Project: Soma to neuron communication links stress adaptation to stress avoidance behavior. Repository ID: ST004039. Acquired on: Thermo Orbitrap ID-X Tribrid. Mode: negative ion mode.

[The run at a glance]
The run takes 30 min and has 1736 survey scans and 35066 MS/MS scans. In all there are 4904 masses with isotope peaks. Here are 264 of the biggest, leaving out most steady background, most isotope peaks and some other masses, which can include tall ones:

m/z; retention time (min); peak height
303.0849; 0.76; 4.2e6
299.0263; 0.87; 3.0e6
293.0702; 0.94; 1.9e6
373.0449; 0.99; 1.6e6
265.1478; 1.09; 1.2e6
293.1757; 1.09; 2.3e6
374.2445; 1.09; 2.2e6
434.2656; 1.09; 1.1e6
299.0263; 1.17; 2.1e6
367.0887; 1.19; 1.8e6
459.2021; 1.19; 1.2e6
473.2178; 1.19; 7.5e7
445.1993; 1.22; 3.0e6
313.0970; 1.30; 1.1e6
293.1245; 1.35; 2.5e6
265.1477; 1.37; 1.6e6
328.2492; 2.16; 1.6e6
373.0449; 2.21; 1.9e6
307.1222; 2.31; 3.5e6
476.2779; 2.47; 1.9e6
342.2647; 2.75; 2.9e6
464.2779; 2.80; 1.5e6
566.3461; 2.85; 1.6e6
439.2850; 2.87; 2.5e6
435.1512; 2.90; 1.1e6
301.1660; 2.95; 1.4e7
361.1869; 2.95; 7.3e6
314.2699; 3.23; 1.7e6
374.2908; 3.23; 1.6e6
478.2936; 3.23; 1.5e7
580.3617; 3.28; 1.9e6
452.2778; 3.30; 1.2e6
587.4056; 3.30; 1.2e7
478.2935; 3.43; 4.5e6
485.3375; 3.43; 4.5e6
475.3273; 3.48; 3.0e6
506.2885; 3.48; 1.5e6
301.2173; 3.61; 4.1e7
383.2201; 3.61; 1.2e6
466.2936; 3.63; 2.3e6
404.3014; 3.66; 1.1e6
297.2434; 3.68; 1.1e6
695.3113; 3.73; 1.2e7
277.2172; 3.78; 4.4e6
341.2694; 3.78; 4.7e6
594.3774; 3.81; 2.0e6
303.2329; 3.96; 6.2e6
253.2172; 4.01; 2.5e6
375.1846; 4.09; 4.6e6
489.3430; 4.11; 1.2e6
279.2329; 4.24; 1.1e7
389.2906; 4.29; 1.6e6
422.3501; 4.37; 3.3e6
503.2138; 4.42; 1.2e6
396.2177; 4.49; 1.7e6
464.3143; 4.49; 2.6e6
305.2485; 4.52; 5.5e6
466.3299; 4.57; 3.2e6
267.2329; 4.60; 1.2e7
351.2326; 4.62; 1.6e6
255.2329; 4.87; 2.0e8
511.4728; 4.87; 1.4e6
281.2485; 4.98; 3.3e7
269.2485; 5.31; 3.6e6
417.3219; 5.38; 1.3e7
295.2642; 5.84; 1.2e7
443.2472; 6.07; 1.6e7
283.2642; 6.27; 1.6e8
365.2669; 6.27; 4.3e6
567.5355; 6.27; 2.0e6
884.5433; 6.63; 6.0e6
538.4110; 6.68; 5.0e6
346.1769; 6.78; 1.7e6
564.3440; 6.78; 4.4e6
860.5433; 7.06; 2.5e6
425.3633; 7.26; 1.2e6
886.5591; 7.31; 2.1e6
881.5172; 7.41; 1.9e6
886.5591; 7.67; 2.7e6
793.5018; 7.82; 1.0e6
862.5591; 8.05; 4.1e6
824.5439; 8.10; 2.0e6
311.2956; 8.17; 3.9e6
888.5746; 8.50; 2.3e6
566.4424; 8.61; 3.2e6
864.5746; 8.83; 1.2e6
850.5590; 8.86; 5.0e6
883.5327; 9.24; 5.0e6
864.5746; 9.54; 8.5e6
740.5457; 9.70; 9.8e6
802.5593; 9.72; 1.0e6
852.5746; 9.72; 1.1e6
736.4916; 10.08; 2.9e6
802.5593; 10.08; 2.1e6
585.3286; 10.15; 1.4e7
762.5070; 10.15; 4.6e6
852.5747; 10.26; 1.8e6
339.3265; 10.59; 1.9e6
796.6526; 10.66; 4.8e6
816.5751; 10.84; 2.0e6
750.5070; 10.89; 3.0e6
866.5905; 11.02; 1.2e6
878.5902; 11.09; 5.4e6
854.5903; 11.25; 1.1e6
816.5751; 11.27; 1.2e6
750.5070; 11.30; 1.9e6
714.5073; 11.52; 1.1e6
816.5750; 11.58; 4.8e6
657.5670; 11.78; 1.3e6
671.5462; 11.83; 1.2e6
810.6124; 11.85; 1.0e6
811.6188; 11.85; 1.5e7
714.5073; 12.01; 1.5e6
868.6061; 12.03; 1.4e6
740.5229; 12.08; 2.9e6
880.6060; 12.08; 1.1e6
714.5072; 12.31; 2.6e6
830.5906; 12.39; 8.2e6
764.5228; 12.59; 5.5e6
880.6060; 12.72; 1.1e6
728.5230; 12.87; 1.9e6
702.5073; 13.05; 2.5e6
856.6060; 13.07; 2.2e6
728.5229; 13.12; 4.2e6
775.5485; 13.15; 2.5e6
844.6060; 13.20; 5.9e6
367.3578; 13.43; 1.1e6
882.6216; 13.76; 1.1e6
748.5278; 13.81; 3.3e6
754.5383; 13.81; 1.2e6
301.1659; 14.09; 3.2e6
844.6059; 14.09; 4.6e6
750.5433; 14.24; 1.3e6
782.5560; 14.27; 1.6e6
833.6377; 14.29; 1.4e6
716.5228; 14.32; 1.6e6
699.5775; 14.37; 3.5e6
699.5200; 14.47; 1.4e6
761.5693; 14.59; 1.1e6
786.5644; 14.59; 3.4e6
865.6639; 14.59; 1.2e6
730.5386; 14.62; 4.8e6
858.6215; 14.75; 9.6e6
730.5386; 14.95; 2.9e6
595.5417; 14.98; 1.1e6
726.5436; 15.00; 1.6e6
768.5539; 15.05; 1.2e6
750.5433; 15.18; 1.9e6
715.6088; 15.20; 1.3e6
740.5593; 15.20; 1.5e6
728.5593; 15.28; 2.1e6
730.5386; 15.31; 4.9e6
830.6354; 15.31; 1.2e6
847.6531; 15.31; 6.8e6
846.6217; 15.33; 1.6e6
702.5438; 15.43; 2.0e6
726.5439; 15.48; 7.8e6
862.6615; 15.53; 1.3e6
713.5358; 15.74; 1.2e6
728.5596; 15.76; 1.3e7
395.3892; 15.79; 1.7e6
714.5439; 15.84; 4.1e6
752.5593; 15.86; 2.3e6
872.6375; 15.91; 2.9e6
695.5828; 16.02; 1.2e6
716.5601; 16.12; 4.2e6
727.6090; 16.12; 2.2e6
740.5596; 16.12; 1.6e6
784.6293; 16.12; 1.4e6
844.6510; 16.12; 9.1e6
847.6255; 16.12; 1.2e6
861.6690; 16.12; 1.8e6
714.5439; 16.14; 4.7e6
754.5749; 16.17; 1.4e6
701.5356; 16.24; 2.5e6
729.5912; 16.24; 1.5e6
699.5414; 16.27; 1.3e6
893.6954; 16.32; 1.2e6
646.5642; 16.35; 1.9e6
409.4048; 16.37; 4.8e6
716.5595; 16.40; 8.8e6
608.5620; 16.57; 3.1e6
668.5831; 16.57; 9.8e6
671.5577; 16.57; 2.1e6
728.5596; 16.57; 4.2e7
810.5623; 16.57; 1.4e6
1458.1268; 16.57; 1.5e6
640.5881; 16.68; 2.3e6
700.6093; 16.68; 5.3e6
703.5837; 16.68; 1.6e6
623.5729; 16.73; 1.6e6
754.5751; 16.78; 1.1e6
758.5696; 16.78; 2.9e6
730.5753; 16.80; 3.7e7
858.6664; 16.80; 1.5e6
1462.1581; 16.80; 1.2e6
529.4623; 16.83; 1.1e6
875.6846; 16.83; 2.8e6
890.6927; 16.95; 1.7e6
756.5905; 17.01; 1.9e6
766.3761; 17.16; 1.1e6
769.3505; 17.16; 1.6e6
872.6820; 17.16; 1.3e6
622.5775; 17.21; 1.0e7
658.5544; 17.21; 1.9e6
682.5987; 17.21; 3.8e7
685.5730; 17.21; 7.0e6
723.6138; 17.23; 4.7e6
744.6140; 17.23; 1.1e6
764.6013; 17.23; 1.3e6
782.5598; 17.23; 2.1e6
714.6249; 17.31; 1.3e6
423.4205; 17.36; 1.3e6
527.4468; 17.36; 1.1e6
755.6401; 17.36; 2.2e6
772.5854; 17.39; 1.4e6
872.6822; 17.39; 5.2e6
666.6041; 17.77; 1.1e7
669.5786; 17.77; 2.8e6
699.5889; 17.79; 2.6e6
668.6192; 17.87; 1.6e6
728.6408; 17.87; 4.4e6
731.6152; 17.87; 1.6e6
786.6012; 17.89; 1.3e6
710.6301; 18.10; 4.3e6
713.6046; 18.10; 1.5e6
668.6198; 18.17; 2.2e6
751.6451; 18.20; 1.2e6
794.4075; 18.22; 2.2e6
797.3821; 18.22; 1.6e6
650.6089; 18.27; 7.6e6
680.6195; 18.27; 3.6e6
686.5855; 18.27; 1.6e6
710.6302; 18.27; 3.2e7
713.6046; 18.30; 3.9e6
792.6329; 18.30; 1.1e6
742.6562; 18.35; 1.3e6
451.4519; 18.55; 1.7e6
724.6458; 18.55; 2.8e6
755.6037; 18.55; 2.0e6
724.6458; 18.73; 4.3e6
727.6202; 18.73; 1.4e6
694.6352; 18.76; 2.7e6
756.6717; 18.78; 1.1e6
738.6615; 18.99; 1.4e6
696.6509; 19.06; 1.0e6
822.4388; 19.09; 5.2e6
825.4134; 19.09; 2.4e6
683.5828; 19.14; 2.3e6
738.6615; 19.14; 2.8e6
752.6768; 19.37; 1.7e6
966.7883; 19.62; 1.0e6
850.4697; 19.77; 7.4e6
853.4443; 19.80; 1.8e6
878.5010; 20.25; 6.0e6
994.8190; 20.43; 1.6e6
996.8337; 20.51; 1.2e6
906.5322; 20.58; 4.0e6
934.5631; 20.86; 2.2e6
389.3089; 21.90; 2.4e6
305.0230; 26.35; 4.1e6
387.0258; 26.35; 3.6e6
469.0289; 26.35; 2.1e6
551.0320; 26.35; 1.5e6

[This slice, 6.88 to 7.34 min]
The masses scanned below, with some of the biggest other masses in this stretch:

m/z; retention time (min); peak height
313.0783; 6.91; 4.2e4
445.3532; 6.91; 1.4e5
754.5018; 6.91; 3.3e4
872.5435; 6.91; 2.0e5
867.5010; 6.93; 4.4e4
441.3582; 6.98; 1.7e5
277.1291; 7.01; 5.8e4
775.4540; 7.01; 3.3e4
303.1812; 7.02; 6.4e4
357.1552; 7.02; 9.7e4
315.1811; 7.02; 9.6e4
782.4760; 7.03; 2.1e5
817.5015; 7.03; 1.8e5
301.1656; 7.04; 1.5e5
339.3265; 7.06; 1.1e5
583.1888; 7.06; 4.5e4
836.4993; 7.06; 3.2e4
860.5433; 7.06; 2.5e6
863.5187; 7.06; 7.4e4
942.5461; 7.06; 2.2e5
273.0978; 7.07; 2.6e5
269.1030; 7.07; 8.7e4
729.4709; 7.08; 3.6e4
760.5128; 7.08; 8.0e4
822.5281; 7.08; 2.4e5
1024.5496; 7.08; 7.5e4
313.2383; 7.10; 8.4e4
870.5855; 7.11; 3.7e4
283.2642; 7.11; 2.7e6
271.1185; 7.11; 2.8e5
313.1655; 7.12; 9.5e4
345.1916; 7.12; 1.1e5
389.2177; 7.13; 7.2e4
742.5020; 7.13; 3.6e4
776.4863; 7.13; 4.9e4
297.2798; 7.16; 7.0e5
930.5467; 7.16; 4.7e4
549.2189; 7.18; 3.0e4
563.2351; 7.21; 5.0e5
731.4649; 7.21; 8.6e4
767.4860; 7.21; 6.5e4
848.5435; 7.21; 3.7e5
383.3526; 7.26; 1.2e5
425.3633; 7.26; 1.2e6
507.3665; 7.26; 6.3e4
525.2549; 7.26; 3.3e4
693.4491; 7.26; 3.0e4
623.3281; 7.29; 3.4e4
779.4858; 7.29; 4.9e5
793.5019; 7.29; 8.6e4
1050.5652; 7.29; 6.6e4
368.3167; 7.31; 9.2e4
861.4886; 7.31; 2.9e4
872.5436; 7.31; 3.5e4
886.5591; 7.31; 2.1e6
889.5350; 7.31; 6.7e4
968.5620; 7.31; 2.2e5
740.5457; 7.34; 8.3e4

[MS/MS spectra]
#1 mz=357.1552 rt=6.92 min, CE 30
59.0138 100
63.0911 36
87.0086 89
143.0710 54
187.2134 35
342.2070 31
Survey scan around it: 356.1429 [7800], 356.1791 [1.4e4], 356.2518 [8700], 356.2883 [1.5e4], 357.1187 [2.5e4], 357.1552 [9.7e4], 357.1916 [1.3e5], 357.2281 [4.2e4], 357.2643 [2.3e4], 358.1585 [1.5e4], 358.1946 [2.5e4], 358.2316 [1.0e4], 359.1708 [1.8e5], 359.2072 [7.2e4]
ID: Ion formula C17H25O8-; adduct and structure open.
Peak formulas, by exact mass:
- m/z 143.0710 C7H11O3-
- m/z 87.0086 C3H3O3-
- m/z 59.0138 C2H3O2-

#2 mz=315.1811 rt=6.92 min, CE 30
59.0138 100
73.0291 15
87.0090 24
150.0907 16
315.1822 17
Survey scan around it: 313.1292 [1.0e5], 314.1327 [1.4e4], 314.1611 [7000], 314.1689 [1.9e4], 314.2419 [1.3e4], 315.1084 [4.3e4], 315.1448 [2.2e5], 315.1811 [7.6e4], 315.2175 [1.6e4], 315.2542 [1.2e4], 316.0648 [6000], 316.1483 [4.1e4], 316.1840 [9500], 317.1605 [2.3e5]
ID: Ion formula C16H27O6-; adduct and structure open.
Peak formulas, by exact mass:
- m/z 315.1822 C16H27O6- (precursor)
- m/z 87.0090 C3H3O3-
- m/z 73.0291 C3H5O2-
- m/z 59.0138 C2H3O2-

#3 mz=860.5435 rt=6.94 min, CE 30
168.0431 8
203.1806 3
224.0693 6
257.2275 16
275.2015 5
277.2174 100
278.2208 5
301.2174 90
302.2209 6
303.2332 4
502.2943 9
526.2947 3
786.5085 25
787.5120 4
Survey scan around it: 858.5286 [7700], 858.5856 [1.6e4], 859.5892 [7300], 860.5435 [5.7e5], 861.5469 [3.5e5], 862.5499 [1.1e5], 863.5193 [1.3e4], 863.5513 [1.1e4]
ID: Fragments are those of a phosphatidylcholine. Mass fits PC 18:3_20:5, C46H76NO8P, as [M+CH3COO]-.
Peak formulas, by exact mass:
- m/z 786.5085 C45H73NO8P- loss of C3H6O2
- m/z 502.2943 C25H45NO7P-
- m/z 301.2174 C20H29O2-
- m/z 277.2174 C18H29O2-
- m/z 275.2015 C18H27O2-
- m/z 257.2275 C19H29-
- m/z 224.0693 C7H15NO5P-
- m/z 168.0431 C4H11NO4P-

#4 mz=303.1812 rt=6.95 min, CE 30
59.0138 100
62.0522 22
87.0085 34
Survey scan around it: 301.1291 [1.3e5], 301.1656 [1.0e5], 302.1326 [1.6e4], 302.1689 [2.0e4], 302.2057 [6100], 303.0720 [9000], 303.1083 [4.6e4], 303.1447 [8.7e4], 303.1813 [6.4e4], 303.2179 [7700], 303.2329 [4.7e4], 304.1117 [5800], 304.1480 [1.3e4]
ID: Ion formula C15H27O6-; adduct and structure open.
Peak formulas, by exact mass:
- m/z 87.0085 C3H3O3-
- m/z 59.0138 C2H3O2-

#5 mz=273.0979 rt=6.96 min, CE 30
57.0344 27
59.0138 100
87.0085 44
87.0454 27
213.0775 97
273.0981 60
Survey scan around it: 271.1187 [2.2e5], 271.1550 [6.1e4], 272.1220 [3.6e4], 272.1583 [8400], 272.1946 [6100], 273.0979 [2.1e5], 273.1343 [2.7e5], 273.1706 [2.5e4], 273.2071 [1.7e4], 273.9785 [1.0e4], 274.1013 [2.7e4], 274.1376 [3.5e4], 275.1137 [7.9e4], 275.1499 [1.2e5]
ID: Ion formula C12H17O7-; adduct and structure open.
Peak formulas, by exact mass:
- m/z 273.0981 C12H17O7- (precursor)
- m/z 213.0775 C10H13O5- loss of C2H4O2
- m/z 87.0454 C4H7O2- loss of C8H10O5
- m/z 87.0085 C3H3O3- loss of C9H14O4
- m/z 59.0138 C2H3O2-
- m/z 57.0344 C3H5O-

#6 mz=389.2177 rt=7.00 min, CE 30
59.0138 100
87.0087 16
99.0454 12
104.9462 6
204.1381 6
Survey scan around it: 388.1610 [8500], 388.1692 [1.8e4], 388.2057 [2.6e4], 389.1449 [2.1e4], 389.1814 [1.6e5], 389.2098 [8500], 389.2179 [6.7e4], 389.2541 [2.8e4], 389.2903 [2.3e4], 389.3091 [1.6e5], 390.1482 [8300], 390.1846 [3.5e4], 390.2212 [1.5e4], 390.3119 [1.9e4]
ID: Ion formula C19H33O8-; adduct and structure open.
Peak formulas, by exact mass:
- m/z 99.0454 C5H7O2-
- m/z 87.0087 C3H3O3-
- m/z 59.0138 C2H3O2-

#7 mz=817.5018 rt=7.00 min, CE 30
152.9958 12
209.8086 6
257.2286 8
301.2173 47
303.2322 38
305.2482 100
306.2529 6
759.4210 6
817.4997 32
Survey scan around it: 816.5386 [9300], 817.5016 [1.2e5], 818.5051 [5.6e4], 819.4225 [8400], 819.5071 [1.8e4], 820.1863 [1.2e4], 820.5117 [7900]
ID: Fragments are those of a phosphatidylglycerol (or its isomer BMP). Mass fits PG 40:8, C46H75O10P, as [M-H]-.
Peak formulas, by exact mass:
- m/z 817.4997 C46H74O10P- (precursor)
- m/z 305.2482 C20H33O2-
- m/z 303.2322 C20H31O2-
- m/z 301.2173 C20H29O2-
- m/z 152.9958 C3H6O5P-

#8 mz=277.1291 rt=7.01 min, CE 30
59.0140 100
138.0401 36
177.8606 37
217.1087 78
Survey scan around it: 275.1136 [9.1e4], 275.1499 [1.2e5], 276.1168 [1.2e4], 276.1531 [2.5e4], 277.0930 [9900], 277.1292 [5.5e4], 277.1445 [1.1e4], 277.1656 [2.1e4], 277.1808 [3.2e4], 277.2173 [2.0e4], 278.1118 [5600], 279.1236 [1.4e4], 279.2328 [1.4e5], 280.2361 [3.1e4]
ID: Ion formula C12H21O7-; adduct and structure open.
Peak formulas, by exact mass:
- m/z 217.1087 C10H17O5- loss of C2H4O2
- m/z 59.0140 C2H3O2-

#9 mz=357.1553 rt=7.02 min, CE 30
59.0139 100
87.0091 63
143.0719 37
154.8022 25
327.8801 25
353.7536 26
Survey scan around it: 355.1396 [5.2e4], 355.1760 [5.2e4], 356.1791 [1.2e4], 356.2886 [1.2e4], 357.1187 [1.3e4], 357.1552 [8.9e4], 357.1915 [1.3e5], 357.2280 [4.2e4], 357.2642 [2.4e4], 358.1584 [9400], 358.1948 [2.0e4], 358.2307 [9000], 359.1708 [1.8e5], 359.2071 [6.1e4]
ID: Ion formula C17H25O8-; adduct and structure open.
Peak formulas, by exact mass:
- m/z 143.0719 C7H11O3-
- m/z 87.0091 C3H3O3-
- m/z 59.0139 C2H3O2-

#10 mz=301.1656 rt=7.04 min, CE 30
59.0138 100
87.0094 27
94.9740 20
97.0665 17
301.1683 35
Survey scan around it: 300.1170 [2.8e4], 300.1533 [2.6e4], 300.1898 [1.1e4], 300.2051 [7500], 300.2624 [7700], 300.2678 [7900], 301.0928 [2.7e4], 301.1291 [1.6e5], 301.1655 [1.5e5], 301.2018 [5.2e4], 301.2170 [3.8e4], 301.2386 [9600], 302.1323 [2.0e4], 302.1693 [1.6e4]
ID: Ion formula C15H25O6-; adduct and structure open.
Peak formulas, by exact mass:
- m/z 301.1683 C15H25O6- (precursor)
- m/z 97.0665 C6H9O-
- m/z 87.0094 C3H3O3-
- m/z 59.0138 C2H3O2-

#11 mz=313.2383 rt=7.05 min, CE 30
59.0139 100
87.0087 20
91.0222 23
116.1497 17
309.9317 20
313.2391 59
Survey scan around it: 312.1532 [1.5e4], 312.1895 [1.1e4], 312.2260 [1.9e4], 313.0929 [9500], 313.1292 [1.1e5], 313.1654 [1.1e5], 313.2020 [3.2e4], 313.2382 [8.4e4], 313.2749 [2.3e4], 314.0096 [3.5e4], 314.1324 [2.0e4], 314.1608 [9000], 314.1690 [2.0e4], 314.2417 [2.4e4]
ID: Ion formula C18H33O4-; adduct and structure open.
Peak formulas, by exact mass:
- m/z 313.2391 C18H33O4- (precursor)
- m/z 87.0087 C3H3O3-
- m/z 59.0139 C2H3O2-

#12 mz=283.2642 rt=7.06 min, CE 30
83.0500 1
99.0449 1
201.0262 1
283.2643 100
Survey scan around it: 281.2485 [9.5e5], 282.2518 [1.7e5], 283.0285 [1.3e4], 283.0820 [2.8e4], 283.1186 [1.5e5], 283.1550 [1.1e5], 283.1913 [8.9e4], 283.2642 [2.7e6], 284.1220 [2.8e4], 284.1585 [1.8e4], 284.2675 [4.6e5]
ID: Ion formula C18H35O2-; adduct and structure open. Possibly formed in the source.
Peak formulas, by exact mass:
- m/z 283.2643 C18H35O2- (precursor)
- m/z 99.0449 C5H7O2- loss of C13H28
- m/z 83.0500 C5H7O-

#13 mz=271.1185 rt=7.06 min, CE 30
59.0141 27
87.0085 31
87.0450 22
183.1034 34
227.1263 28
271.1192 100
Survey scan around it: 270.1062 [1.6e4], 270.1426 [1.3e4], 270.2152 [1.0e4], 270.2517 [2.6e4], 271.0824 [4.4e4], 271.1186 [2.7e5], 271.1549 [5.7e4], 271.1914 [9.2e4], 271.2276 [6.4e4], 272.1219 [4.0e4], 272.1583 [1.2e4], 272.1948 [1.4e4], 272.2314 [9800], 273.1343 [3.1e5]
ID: Ion formula C13H19O6-; adduct and structure open.
Peak formulas, by exact mass:
- m/z 271.1192 C13H19O6- (precursor)
- m/z 183.1034 C10H15O3- loss of C3H4O3
- m/z 87.0450 C4H7O2- loss of C9H12O4
- m/z 87.0085 C3H3O3- loss of C10H16O3
- m/z 59.0141 C2H3O2-

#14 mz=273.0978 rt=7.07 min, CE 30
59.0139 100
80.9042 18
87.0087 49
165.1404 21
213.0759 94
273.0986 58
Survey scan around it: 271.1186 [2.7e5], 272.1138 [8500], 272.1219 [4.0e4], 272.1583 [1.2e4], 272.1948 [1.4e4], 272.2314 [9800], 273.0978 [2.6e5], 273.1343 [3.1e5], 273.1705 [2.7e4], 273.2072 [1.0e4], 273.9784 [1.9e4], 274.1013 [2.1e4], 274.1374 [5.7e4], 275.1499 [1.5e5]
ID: Ion formula C12H17O7-; adduct and structure open.
Peak formulas, by exact mass:
- m/z 273.0986 C12H17O7- (precursor)
- m/z 213.0759 C10H13O5- loss of C2H4O2
- m/z 87.0087 C3H3O3- loss of C9H14O4
- m/z 59.0139 C2H3O2-

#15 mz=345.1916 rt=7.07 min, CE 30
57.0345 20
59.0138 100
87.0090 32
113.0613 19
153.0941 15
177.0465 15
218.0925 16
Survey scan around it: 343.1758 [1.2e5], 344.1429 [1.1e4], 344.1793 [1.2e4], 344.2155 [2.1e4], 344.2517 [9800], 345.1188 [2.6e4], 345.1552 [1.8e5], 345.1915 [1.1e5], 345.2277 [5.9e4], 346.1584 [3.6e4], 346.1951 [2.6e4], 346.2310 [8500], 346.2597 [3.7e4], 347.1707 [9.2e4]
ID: Ion formula C17H29O7-; adduct and structure open.
Peak formulas, by exact mass:
- m/z 113.0613 C6H9O2-
- m/z 87.0090 C3H3O3-
- m/z 59.0138 C2H3O2-
- m/z 57.0345 C3H5O-

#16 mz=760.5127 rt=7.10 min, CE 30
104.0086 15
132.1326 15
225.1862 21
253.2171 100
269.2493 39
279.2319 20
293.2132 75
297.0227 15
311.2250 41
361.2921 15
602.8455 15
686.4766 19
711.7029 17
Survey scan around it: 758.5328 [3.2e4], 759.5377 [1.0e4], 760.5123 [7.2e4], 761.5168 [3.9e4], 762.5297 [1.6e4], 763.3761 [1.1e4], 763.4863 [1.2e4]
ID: Level 3: PC 14:1_16:1 | C38H72NO8P | [M+CH3COO]-.
Peak formulas, by exact mass:
- m/z 686.4766 C37H69NO8P- loss of C3H6O2
- m/z 311.2250 C21H29NO-•
- m/z 293.2132 C18H29O3-
- m/z 269.2493 C17H33O2-
- m/z 253.2171 C16H29O2-
- m/z 225.1862 C14H25O2-

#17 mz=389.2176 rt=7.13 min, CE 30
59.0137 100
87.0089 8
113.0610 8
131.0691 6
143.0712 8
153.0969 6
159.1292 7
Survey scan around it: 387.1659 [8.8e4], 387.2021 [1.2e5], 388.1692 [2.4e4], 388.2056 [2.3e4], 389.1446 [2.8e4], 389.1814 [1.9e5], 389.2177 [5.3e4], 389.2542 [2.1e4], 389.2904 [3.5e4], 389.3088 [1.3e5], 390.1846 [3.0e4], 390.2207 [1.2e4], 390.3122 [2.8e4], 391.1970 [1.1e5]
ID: Ion formula C19H33O8-; adduct and structure open.
Peak formulas, by exact mass:
- m/z 143.0712 C7H11O3-
- m/z 113.0610 C6H9O2-
- m/z 87.0089 C3H3O3-
- m/z 59.0137 C2H3O2-

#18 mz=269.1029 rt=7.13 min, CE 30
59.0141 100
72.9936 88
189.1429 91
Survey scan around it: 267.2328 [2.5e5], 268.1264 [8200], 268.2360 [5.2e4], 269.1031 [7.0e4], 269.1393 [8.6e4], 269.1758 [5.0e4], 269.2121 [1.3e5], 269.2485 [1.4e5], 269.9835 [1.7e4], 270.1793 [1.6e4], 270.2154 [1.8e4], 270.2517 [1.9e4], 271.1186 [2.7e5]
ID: Ion formula C13H17O6-; adduct and structure open.
Peak formulas, by exact mass:
- m/z 72.9936 C2HO3- loss of C11H16O3
- m/z 59.0141 C2H3O2-

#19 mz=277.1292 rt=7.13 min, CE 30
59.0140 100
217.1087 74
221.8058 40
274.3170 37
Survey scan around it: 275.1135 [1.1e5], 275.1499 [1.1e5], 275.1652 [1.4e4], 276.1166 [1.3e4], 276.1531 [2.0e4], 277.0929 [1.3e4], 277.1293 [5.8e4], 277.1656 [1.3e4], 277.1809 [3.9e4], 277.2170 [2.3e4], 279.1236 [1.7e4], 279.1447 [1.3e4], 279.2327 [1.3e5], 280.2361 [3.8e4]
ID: Ion formula C12H21O7-; adduct and structure open.
Peak formulas, by exact mass:
- m/z 217.1087 C10H17O5- loss of C2H4O2
- m/z 59.0140 C2H3O2-

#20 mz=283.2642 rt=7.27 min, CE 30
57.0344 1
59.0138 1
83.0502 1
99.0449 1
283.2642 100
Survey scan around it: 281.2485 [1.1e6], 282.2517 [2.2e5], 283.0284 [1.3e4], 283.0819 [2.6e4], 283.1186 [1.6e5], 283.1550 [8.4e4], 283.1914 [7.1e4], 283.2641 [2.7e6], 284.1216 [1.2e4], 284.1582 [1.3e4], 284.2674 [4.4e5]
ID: C18H35O2-; most likely C18H36O2 as [M-H]-. No structure assigned.
Peak formulas, by exact mass:
- m/z 283.2642 C18H35O2- (precursor)
- m/z 99.0449 C5H7O2- loss of C13H28
- m/z 83.0502 C5H7O-
- m/z 59.0138 C2H3O2-
- m/z 57.0344 C3H5O-

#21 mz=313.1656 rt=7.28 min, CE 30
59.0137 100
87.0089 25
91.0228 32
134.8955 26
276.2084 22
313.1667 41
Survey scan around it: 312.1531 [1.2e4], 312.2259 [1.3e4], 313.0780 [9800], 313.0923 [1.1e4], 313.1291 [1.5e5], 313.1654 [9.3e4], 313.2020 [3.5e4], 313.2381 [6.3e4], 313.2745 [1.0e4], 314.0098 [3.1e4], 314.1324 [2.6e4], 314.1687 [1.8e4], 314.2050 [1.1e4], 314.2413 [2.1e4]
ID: Best ion formula, uncertain: C16H25O6-. The spectrum may be mixed.
Peak formulas, by exact mass:
- m/z 313.1667 C16H25O6- (precursor)
- m/z 87.0089 C3H3O3-
- m/z 59.0137 C2H3O2-

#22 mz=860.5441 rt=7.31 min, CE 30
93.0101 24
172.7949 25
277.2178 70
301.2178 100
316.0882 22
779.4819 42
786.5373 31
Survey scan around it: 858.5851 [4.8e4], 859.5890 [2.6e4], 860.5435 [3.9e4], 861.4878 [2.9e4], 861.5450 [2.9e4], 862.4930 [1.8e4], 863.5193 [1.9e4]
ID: Tentatively the lipid PC 40:8;O2 (C48H80NO10P, [M-H]-).
Peak formulas, by exact mass:
- m/z 301.2178 C20H29O2-
- m/z 277.2178 C18H29O2-

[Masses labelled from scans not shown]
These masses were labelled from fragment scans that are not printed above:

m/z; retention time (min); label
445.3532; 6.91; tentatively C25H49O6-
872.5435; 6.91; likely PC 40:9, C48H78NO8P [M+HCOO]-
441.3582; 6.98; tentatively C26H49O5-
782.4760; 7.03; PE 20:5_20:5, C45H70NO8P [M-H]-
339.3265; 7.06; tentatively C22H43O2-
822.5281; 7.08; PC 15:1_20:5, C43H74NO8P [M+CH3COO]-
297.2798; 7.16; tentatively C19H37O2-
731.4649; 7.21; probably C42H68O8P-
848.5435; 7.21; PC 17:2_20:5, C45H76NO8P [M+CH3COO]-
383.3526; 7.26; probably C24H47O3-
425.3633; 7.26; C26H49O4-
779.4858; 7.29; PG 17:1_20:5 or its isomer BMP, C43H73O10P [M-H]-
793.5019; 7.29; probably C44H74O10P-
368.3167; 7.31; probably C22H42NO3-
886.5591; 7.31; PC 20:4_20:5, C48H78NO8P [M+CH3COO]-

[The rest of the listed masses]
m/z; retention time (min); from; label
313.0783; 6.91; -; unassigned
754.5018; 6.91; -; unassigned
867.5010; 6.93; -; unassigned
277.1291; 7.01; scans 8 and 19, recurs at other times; C12H21O7- (perhaps background, or a peak's tail)
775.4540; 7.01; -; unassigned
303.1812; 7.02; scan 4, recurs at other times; C15H27O6- (perhaps background, or a peak's tail)
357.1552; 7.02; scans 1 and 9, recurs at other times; C17H25O8- (perhaps background, or a peak's tail)
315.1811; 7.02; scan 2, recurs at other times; C16H27O6- (perhaps background, or a peak's tail)
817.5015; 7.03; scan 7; PG 40:8 or its isomer BMP, C46H75O10P [M-H]-
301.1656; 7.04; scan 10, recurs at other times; C15H25O6- (perhaps background, or a peak's tail)
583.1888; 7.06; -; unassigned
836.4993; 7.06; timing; probably [M+Cl]- of the molecule that gives 860.5433 (PC 18:3_20:5)
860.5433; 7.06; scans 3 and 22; PC 18:3_20:5, C46H76NO8P [M+CH3COO]-
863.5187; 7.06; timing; probably [M+NO3]- of the molecule that gives 860.5433 (PC 18:3_20:5)
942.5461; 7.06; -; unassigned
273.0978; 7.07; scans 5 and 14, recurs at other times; C12H17O7- (perhaps background, or a peak's tail)
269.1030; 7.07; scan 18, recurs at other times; C13H17O6- (perhaps background, or a peak's tail)
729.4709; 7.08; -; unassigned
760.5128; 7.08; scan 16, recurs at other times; PC 14:1_16:1, C38H72NO8P [M+CH3COO]- (perhaps background, or a peak's tail)
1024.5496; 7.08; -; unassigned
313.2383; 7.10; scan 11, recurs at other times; C18H33O4- (perhaps background, or a peak's tail)
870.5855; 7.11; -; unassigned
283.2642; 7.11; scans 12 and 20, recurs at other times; probably C18H36O2 [M-H]- (perhaps background, or a peak's tail)
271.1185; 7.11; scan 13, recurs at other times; C13H19O6- (perhaps background, or a peak's tail)
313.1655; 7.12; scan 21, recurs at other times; tentatively C16H25O6- (the spectrum may be mixed) (perhaps background, or a peak's tail)
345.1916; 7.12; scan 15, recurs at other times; C17H29O7- (perhaps background, or a peak's tail)
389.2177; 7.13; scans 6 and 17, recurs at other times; C19H33O8- (perhaps background, or a peak's tail)
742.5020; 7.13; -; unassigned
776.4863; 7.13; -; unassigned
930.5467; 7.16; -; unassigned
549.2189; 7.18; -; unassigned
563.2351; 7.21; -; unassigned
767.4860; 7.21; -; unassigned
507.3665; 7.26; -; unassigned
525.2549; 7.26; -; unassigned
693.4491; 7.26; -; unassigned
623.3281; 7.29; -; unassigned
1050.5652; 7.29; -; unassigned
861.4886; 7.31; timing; probably [M-H+CH3COONa]- of the molecule that gives 779.4858 (PG 17:1_20:5 or its isomer BMP)
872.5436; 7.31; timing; probably [M+HCOO]- of the molecule that gives 886.5591 (PC 20:4_20:5)
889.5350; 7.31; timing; probably [M+NO3]- of the molecule that gives 886.5591 (PC 20:4_20:5)
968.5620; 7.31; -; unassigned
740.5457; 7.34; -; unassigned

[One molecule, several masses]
- At 7.06 min, 3 masses probably come from one molecule, PC 18:3_20:5 (C46H76NO8P): 860.5433 [M+CH3COO]-, 836.4993 [M+Cl]- and 863.5187 [M+NO3]-.
- At 7.29 min, 2 masses probably come from one molecule, PG 17:1_20:5 or its isomer BMP (C43H73O10P): 779.4858 [M-H]- and 861.4886 [M-H+CH3COONa]-.
- At 7.31 min, 3 masses probably come from one molecule, PC 20:4_20:5 (C48H78NO8P): 886.5591 [M+CH3COO]-, 872.5436 [M+HCOO]- and 889.5350 [M+NO3]-.